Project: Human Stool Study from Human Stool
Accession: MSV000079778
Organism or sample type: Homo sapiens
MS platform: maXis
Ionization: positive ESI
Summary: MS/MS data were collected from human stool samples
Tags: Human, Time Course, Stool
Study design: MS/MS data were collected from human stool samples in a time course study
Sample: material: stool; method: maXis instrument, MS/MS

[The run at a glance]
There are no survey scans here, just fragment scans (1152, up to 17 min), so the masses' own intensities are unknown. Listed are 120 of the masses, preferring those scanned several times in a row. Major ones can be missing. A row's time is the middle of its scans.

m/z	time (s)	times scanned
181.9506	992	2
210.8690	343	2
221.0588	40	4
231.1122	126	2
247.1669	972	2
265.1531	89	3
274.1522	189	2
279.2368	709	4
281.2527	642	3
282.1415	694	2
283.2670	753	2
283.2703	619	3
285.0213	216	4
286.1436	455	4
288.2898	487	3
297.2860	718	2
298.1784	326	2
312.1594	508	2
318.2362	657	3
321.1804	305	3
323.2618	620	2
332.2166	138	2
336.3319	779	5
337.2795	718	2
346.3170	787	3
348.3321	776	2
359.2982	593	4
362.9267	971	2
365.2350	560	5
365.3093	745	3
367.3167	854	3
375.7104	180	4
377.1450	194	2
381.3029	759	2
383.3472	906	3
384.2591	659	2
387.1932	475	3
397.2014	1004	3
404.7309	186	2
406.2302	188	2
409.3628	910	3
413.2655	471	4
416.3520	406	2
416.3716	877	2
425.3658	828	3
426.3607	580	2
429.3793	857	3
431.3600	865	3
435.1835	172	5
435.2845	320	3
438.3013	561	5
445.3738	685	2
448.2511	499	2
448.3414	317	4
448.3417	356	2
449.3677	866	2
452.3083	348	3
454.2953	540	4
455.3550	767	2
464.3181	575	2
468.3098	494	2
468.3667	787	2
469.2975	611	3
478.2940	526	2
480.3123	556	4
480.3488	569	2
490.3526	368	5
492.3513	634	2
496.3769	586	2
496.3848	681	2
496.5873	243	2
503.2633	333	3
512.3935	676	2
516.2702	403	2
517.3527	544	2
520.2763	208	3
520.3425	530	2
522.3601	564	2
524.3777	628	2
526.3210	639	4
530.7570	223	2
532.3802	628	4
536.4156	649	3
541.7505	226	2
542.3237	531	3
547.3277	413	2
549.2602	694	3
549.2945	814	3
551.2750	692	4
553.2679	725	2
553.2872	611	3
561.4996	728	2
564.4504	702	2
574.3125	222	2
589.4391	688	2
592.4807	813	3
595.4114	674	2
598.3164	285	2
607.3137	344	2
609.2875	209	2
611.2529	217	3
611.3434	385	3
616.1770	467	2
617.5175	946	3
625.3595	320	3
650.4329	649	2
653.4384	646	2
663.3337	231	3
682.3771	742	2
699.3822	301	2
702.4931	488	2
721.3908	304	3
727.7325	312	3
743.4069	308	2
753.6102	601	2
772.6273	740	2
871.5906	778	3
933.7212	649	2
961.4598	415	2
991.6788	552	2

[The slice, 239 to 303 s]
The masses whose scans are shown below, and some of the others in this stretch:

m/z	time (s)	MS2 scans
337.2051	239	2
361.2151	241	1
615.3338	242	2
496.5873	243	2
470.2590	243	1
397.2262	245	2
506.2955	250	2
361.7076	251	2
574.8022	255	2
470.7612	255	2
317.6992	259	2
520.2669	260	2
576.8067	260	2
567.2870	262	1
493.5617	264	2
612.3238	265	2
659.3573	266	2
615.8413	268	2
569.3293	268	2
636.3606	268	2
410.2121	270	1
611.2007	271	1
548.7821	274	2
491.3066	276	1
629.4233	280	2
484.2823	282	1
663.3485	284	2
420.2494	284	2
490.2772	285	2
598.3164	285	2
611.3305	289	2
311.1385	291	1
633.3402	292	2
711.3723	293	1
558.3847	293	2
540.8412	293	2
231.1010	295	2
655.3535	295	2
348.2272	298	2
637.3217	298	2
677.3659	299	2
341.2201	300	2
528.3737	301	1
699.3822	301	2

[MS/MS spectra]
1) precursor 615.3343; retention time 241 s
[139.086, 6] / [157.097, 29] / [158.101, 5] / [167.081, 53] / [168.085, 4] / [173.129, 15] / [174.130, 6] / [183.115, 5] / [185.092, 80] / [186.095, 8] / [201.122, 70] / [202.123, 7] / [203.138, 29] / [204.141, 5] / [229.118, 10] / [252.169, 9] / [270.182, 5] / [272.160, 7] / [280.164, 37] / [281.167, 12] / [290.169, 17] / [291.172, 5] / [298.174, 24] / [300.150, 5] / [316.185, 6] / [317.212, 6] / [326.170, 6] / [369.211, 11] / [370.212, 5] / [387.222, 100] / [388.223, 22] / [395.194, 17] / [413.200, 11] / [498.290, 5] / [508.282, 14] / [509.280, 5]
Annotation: C27H47N6O10+; most likely C27H46N6O10 as [M+H]+. No structure assigned. Estimated probability 0.98. Likely class: Polypeptides.
Fragment ions: m/z 508.282 C24H38N5O7+; m/z 498.290 C23H40N5O7+; m/z 298.174 C9H24N5O6+; m/z 270.182 C13H24N3O3+; m/z 252.169 C8H22N5O4+; m/z 185.092 C8H13N2O3+; m/z 183.115 C9H15N2O2+; m/z 173.129 C8H17N2O2+; m/z 167.081 C8H11N2O2+; m/z 157.097 C7H13N2O2+

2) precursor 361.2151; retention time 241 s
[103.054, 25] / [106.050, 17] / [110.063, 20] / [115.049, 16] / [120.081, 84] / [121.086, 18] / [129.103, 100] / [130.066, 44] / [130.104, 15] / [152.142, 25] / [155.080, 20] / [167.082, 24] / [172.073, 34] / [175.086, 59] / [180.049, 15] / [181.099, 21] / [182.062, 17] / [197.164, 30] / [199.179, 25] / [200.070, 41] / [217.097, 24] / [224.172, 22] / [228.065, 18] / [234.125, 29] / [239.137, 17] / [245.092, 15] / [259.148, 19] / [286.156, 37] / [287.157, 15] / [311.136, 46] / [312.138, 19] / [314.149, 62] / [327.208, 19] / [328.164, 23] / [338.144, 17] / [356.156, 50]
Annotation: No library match. Candidate ion formulas, none certain: C19H26N6Na+ 0.28. By mass alone: 115.049 C4H7N2O2+.

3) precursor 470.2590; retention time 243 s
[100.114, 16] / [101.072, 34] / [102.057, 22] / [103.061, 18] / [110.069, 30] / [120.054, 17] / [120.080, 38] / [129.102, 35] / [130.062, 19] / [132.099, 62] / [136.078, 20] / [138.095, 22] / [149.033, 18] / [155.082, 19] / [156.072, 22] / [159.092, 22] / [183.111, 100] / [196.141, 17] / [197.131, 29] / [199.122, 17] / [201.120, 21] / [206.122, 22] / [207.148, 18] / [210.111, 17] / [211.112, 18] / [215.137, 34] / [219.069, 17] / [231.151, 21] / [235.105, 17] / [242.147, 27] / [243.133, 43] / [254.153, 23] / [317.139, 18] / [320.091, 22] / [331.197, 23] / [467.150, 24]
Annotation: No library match. No confident formula. By mass alone: 101.072 C4H9N2O+, 100.114 C6H14N+.

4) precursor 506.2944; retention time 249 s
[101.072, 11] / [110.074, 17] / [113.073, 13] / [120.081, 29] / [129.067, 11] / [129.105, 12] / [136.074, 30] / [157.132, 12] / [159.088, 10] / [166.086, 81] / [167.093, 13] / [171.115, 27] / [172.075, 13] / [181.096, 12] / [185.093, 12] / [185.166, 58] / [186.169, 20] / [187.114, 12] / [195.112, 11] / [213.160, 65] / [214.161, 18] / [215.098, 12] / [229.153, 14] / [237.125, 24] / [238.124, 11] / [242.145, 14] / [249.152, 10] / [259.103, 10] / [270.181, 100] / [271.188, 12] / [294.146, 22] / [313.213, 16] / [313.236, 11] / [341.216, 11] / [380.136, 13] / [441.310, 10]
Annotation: C25H40N5O6+; most likely C25H39N5O6 as [M+H]+. No structure assigned. Estimated probability 0.85. Likely class: Polypeptides.
Fragment ions: m/z 313.236 C18H33O4+; m/z 294.146 C14H20N3O4+; m/z 271.188 C15H27O4+; m/z 259.103 C9H15N4O5+; m/z 249.152 C15H21O3+; m/z 242.145 C6H20N5O5+; m/z 238.124 C16H16NO+; m/z 237.125 C12H17N2O3+; m/z 229.153 C11H21N2O3+; m/z 215.098 C4H15N4O6+; m/z 213.160 C11H21N2O2+; m/z 187.114 C13H15O+; m/z 185.166 C10H21N2O+; m/z 185.093 C8H13N2O3+; m/z 172.075 C11H10NO+; m/z 171.115 C8H15N2O2+; m/z 166.086 C9H12NO2+; m/z 159.088 C5H11N4O2+; m/z 129.067 C5H9N2O2+; m/z 120.081 C8H10N+; m/z 113.073 C5H9N2O+; m/z 101.072 C4H9N2O+

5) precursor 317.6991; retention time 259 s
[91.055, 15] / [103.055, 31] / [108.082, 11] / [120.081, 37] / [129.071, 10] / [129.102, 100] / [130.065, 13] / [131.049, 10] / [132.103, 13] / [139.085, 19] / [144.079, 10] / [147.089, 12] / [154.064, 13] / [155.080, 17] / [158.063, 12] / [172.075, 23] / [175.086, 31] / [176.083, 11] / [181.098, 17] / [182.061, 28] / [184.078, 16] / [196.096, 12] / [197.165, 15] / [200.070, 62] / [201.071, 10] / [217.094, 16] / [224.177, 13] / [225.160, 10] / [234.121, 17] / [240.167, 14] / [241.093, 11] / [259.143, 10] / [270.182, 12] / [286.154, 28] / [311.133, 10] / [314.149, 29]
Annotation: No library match. No confident formula. By mass alone: 108.082 C7H10N+.

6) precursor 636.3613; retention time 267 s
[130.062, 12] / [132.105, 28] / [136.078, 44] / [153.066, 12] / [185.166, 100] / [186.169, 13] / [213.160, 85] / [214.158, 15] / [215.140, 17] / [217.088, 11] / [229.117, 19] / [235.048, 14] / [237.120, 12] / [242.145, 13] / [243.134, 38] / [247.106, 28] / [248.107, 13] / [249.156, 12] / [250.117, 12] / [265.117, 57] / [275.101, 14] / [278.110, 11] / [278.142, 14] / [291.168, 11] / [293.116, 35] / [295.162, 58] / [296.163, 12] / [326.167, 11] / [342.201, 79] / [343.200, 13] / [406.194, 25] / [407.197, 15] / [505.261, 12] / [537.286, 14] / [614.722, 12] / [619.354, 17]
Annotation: C31H50N5O9+; most likely C31H49N5O9 as [M+H]+. No structure assigned. Estimated probability 0.96.
Fragment ions: m/z 537.286 C27H41N2O9+ (loss of C4H9N3); m/z 505.261 C26H37N2O8+; m/z 407.197 C19H27N4O6+; m/z 295.162 C10H23N4O6+; m/z 291.168 C11H23N4O5+; m/z 278.110 C8H16N5O6+; m/z 249.156 C9H21N4O4+; m/z 247.106 C8H15N4O5+; m/z 242.145 C6H20N5O5+; m/z 237.120 C7H17N4O5+; m/z 229.117 C5H17N4O6+; m/z 217.088 C13H13O3+; m/z 215.140 C10H19N2O3+; m/z 213.160 C11H21N2O2+; m/z 185.166 C10H21N2O+; m/z 153.066 C7H9N2O2+; m/z 136.078 C8H10NO+; m/z 130.062 C4H8N3O2+

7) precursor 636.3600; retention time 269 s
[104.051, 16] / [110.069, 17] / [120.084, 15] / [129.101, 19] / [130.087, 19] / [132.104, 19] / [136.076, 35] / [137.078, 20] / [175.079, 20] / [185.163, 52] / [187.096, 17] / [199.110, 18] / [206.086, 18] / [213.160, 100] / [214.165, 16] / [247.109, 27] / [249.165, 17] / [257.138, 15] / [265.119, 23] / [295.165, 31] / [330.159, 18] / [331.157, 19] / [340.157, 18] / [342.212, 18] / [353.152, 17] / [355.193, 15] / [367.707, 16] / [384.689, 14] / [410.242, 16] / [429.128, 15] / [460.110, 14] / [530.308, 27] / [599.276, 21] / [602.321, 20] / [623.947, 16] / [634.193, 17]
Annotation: C31H50N5O9+; most likely C31H49N5O9 as [M+H]+. No structure assigned. A better scan would help confirm this. Estimated probability 0.93.
Fragment ions: m/z 602.321 C30H44N5O8+; m/z 355.193 C22H27O4+; m/z 265.119 C13H17N2O4+; m/z 249.165 C19H21+; m/z 247.109 C13H15N2O3+; m/z 213.160 C11H21N2O2+; m/z 199.110 C9H15N2O3+; m/z 136.076 C8H10NO+; m/z 132.104 C6H14NO2+; m/z 130.087 C6H12NO2+; m/z 104.051 C7H6N+

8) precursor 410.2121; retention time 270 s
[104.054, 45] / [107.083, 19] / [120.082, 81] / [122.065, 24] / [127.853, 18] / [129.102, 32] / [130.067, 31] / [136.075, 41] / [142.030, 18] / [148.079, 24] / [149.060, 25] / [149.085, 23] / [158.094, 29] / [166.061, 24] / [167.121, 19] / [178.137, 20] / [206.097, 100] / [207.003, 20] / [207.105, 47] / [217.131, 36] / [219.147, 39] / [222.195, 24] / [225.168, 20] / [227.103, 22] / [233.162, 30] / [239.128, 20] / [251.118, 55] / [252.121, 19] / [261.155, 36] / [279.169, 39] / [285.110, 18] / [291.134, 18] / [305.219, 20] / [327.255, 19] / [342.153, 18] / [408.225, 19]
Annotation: C20H32N3O4S+; most likely C20H31N3O4S as [M+H]+. No structure assigned. Estimated probability 0.87. Likely class: Polypeptides. A better scan would help confirm this.
Fragment ions: m/z 291.134 C15H19N2O4+; m/z 279.169 C15H23N2O3+; m/z 261.155 C13H25O3S+; m/z 239.128 C13H19O4+; m/z 227.103 C10H15N2O4+; m/z 225.168 C14H25S+; m/z 222.195 C13H24N3+; m/z 178.137 C7H20N3S+; m/z 166.061 C7H8N3O2+; m/z 158.094 C6H12N3O2+; m/z 149.060 C9H9O2+; m/z 148.079 C6H14NOS+; m/z 136.075 C8H10NO+; m/z 130.067 C9H8N+; m/z 129.102 C6H13N2O+; m/z 122.065 C4H12NOS+; m/z 120.082 C8H10N+; m/z 107.083 C3H11N2O2+; m/z 104.054 C4H10NS+
Candidates for C20H31N3O4S [M+H]+, with the chance of each: Met-Phe-Leu, CSCCC(N)C(=O)NC(Cc1ccccc1)C(=O)NC(CC(C)C)C(=O)O 0.44; Met-Phe-Ile, CCC(C)C(NC(=O)C(Cc1ccccc1)NC(=O)C(N)CCSC)C(=O)O 0.05; none of these 0.51

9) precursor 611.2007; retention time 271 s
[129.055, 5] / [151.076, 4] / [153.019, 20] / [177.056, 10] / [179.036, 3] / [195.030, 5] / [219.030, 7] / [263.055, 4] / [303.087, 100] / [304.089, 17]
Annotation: [M+H]+ of C28H34O15; a weak lead is Hesperidin, COc1ccc(C2CC(=O)c3c(O)cc(OC4OC(COC5OC(C)C(O)C(O)C5O)C(O)C(O)C4O)cc3O2)cc1O or something close to it. Estimated probability 0.50. Likely class: Flavonoids.
Fragment ions: m/z 303.087 C16H15O6+; m/z 263.055 C13H11O6+; m/z 219.030 C11H7O5+; m/z 195.030 C9H7O5+; m/z 177.056 C10H9O3+; m/z 153.019 C7H5O4+; m/z 151.076 C9H11O2+; m/z 129.055 C6H9O3+

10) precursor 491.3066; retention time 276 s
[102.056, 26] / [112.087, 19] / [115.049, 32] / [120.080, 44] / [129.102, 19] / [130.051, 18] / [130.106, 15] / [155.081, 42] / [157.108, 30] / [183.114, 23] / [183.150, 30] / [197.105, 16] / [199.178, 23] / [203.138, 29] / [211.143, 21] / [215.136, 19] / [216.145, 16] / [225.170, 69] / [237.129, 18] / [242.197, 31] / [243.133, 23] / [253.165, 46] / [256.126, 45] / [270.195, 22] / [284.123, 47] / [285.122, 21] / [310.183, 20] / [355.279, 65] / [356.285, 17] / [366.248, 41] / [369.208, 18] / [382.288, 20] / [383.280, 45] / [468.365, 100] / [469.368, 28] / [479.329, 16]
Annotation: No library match. No confident formula. By mass alone: 115.049 C4H7N2O2+, 102.056 C4H8NO2+.

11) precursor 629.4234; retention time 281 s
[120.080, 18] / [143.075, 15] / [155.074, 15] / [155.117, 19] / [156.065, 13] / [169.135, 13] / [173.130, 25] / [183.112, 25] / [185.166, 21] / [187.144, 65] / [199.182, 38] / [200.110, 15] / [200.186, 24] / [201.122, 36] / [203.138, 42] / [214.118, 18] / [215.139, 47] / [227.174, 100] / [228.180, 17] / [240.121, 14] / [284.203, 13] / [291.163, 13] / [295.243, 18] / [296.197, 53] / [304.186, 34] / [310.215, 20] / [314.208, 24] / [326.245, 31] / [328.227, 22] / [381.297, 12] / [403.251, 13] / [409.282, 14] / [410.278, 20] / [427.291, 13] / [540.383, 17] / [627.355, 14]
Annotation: C30H57N6O8+; most likely C30H56N6O8 as [M+H]+. No structure assigned. Estimated probability 0.94.
Fragment ions: m/z 540.383 C27H50N5O6+ (loss of C3H7NO2); m/z 403.251 C13H35N6O8+; m/z 326.245 C17H32N3O3+; m/z 304.186 C13H26N3O5+; m/z 284.203 C19H26NO+; m/z 227.174 C12H23N2O2+; m/z 200.186 C9H22N5+; m/z 200.110 C13H14NO+; m/z 199.182 C11H23N2O+; m/z 187.144 C9H19N2O2+; m/z 185.166 C10H21N2O+; m/z 173.130 C8H17N2O2+; m/z 169.135 C9H17N2O+; m/z 156.065 C7H10NO3+; m/z 120.080 C8H10N+

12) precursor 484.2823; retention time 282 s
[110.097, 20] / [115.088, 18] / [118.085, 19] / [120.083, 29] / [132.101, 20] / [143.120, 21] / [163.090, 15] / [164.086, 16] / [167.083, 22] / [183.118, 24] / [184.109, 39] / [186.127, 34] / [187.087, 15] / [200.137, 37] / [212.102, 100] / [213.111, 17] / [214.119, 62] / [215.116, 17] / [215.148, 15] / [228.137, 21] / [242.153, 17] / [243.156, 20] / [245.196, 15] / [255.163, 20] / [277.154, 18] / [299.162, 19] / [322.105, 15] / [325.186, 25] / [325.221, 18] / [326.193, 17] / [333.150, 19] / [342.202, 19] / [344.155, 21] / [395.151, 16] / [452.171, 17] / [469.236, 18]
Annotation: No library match. No confident formula. By mass alone: 118.085 C5H12NO2+, 115.088 C5H11N2O+.

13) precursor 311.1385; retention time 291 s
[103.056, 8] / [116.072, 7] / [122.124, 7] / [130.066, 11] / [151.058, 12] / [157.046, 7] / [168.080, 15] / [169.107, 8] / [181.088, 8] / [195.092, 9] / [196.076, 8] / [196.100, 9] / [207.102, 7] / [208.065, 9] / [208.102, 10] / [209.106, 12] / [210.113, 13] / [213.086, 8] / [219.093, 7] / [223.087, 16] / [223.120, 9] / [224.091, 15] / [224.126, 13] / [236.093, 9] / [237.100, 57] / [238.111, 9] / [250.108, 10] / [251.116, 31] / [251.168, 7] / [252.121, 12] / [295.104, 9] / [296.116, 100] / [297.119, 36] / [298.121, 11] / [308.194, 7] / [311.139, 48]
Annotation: C18H19N2O3+; most likely C18H18N2O3 as [M+H]+. No structure assigned. Estimated probability 0.89.
Fragment ions: m/z 311.139 C18H19N2O3+ precursor; m/z 251.116 C16H15N2O+ (loss of C2H4O2); m/z 223.087 C14H11N2O+ (loss of C4H8O2); m/z 219.093 C15H11N2+ (loss of C3H8O3); m/z 207.102 C12H15O3+; m/z 196.076 C13H10NO+; m/z 195.092 C13H11N2+; m/z 181.088 C10H13O3+; m/z 168.080 C12H10N+; m/z 130.066 C9H8N+; m/z 116.072 C5H10NO2+; m/z 103.056 C8H7+

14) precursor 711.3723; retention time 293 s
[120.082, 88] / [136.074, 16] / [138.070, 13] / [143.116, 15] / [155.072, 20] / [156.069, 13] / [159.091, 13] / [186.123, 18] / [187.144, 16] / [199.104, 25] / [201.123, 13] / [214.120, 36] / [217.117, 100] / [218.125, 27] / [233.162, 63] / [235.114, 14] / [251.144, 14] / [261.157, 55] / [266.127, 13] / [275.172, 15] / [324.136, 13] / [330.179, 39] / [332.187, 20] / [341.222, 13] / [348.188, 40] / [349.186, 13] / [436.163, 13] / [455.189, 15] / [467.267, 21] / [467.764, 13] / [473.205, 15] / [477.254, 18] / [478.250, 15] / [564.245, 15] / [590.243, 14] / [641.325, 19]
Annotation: C36H51N6O9+; most likely C36H50N6O9 as [M+H]+. No structure assigned. Estimated probability 0.86. Likely class: Polypeptides. A better scan would help confirm this.
Fragment ions: m/z 348.188 C13H26N5O6+; m/z 324.136 C18H18N3O3+; m/z 275.172 C11H23N4O4+; m/z 261.157 C10H21N4O4+; m/z 251.144 C18H19O+; m/z 233.162 C9H21N4O3+; m/z 218.125 C7H16N5O3+; m/z 214.120 C9H16N3O3+; m/z 199.104 C4H15N4O5+; m/z 187.144 C9H19N2O2+; m/z 159.091 C10H11N2+; m/z 155.072 C8H11O3+; m/z 120.082 C8H10N+

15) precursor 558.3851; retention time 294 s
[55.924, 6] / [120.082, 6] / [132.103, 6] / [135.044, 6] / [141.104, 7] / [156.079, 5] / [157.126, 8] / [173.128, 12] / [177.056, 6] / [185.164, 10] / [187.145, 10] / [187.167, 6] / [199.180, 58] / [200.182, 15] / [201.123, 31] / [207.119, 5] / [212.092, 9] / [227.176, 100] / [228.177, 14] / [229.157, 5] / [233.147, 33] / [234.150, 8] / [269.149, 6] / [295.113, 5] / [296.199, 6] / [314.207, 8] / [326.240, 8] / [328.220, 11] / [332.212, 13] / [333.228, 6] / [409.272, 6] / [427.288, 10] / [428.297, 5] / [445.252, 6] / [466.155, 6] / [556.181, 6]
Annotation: C27H52N5O7+; most likely C27H51N5O7 as [M+H]+. No structure assigned. Estimated probability 0.95.
Fragment ions: m/z 428.297 C25H38N3O3+; m/z 427.288 C21H39N4O5+; m/z 333.228 C17H33O6+; m/z 332.212 C16H30NO6+; m/z 328.220 C11H30N5O6+; m/z 326.240 C12H32N5O5+; m/z 295.113 C22H15O+; m/z 229.157 C11H21N2O3+; m/z 227.176 C12H23N2O2+; m/z 207.119 C16H15+; m/z 201.123 C9H17N2O3+; m/z 199.180 C11H23N2O+; m/z 187.145 C9H19N2O2+; m/z 177.056 C10H9O3+; m/z 173.128 C8H17N2O2+; m/z 141.104 C7H13N2O+; m/z 135.044 C8H7O2+; m/z 132.103 C6H14NO2+; m/z 120.082 C8H10N+

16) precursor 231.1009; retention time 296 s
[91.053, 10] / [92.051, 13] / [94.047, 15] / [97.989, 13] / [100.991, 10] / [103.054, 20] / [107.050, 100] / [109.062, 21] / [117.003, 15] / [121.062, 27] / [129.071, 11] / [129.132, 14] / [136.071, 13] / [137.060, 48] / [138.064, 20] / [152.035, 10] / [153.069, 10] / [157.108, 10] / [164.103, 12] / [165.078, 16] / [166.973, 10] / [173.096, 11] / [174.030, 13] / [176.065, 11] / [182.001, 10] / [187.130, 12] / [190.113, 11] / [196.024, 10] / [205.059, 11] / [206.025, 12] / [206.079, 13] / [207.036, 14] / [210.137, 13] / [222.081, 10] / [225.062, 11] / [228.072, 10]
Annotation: [M+H]+ of C14H14O3; best candidate, uncertain: Dihydroresveratrol, Oc1ccc(CCc2cc(O)cc(O)c2)cc1. Some main peaks are unassigned, so the spectrum may be mixed.

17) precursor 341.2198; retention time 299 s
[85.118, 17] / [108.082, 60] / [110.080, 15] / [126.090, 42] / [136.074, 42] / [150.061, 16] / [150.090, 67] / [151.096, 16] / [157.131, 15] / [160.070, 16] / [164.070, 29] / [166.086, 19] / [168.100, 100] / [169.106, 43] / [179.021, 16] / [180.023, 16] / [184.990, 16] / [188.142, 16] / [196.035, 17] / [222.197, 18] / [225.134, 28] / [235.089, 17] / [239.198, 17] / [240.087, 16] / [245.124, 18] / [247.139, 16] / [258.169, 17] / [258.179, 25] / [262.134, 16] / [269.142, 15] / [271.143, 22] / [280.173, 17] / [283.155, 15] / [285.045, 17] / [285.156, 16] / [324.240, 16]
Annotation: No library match. No confident formula. Precursor loses C4H8 to 285.156. By mass alone: 108.082 C7H10N+.

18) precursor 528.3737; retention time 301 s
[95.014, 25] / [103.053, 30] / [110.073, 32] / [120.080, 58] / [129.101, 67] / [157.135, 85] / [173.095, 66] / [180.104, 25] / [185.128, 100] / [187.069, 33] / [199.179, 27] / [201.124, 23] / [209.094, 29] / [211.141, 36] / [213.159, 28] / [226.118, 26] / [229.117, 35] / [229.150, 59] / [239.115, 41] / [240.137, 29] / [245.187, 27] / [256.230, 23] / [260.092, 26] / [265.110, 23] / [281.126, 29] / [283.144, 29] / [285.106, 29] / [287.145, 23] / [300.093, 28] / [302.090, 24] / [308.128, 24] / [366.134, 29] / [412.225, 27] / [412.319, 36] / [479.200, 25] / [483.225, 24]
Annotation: C26H50N5O6+; most likely C26H49N5O6 as [M+H]+. No structure assigned. A better scan would help confirm this. Estimated probability 0.85.
Fragment ions: m/z 287.145 C21H19O+; m/z 281.126 C12H17N4O4+; m/z 256.230 C15H30NO2+; m/z 245.187 C12H25N2O3+; m/z 239.115 C10H15N4O3+; m/z 211.141 C6H19N4O4+; m/z 209.094 C10H13N2O3+; m/z 201.124 C9H17N2O3+; m/z 180.104 C10H14NO2+; m/z 157.135 C8H17N2O+; m/z 120.080 C8H10N+; m/z 103.053 C8H7+; m/z 95.014 C5H3O2+

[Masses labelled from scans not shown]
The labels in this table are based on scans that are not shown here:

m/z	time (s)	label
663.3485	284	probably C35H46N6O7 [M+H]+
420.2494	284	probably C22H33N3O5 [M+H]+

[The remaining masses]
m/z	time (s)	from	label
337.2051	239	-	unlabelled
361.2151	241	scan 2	unlabelled
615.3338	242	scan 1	probably C27H46N6O10 [M+H]+
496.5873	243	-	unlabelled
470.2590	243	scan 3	unlabelled
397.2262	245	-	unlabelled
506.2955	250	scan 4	probably C25H39N5O6 [M+H]+
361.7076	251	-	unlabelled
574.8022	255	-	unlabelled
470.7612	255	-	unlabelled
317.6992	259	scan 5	unlabelled
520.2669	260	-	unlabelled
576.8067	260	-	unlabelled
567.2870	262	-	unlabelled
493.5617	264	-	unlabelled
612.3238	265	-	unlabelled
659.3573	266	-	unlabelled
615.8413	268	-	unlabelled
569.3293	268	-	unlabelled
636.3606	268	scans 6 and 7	probably C31H49N5O9 [M+H]+
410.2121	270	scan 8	probably C20H31N3O4S [M+H]+
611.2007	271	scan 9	tentatively Hesperidin or an isomer, C28H34O15 [M+H]+
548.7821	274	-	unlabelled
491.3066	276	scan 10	unlabelled
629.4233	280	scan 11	probably C30H56N6O8 [M+H]+
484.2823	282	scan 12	unlabelled
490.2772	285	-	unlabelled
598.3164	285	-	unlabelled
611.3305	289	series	probably an ethoxylated polymer, one of a series with steps of C2H4O
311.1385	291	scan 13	probably C18H18N2O3 [M+H]+
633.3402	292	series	probably an ethoxylated polymer, one of a series with steps of C2H4O
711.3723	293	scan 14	probably C36H50N6O9 [M+H]+
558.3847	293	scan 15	probably C27H51N5O7 [M+H]+
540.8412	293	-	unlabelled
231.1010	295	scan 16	tentatively Dihydroresveratrol, C14H14O3 [M+H]+ (the spectrum may be mixed)
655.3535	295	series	probably an ethoxylated polymer, one of a series with steps of C2H4O
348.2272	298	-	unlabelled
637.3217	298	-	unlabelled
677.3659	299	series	probably an ethoxylated polymer, one of a series with steps of C2H4O
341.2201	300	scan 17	unlabelled
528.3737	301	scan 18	probably C26H49N5O6 [M+H]+
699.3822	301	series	probably an ethoxylated polymer, one of a series with steps of C2H4O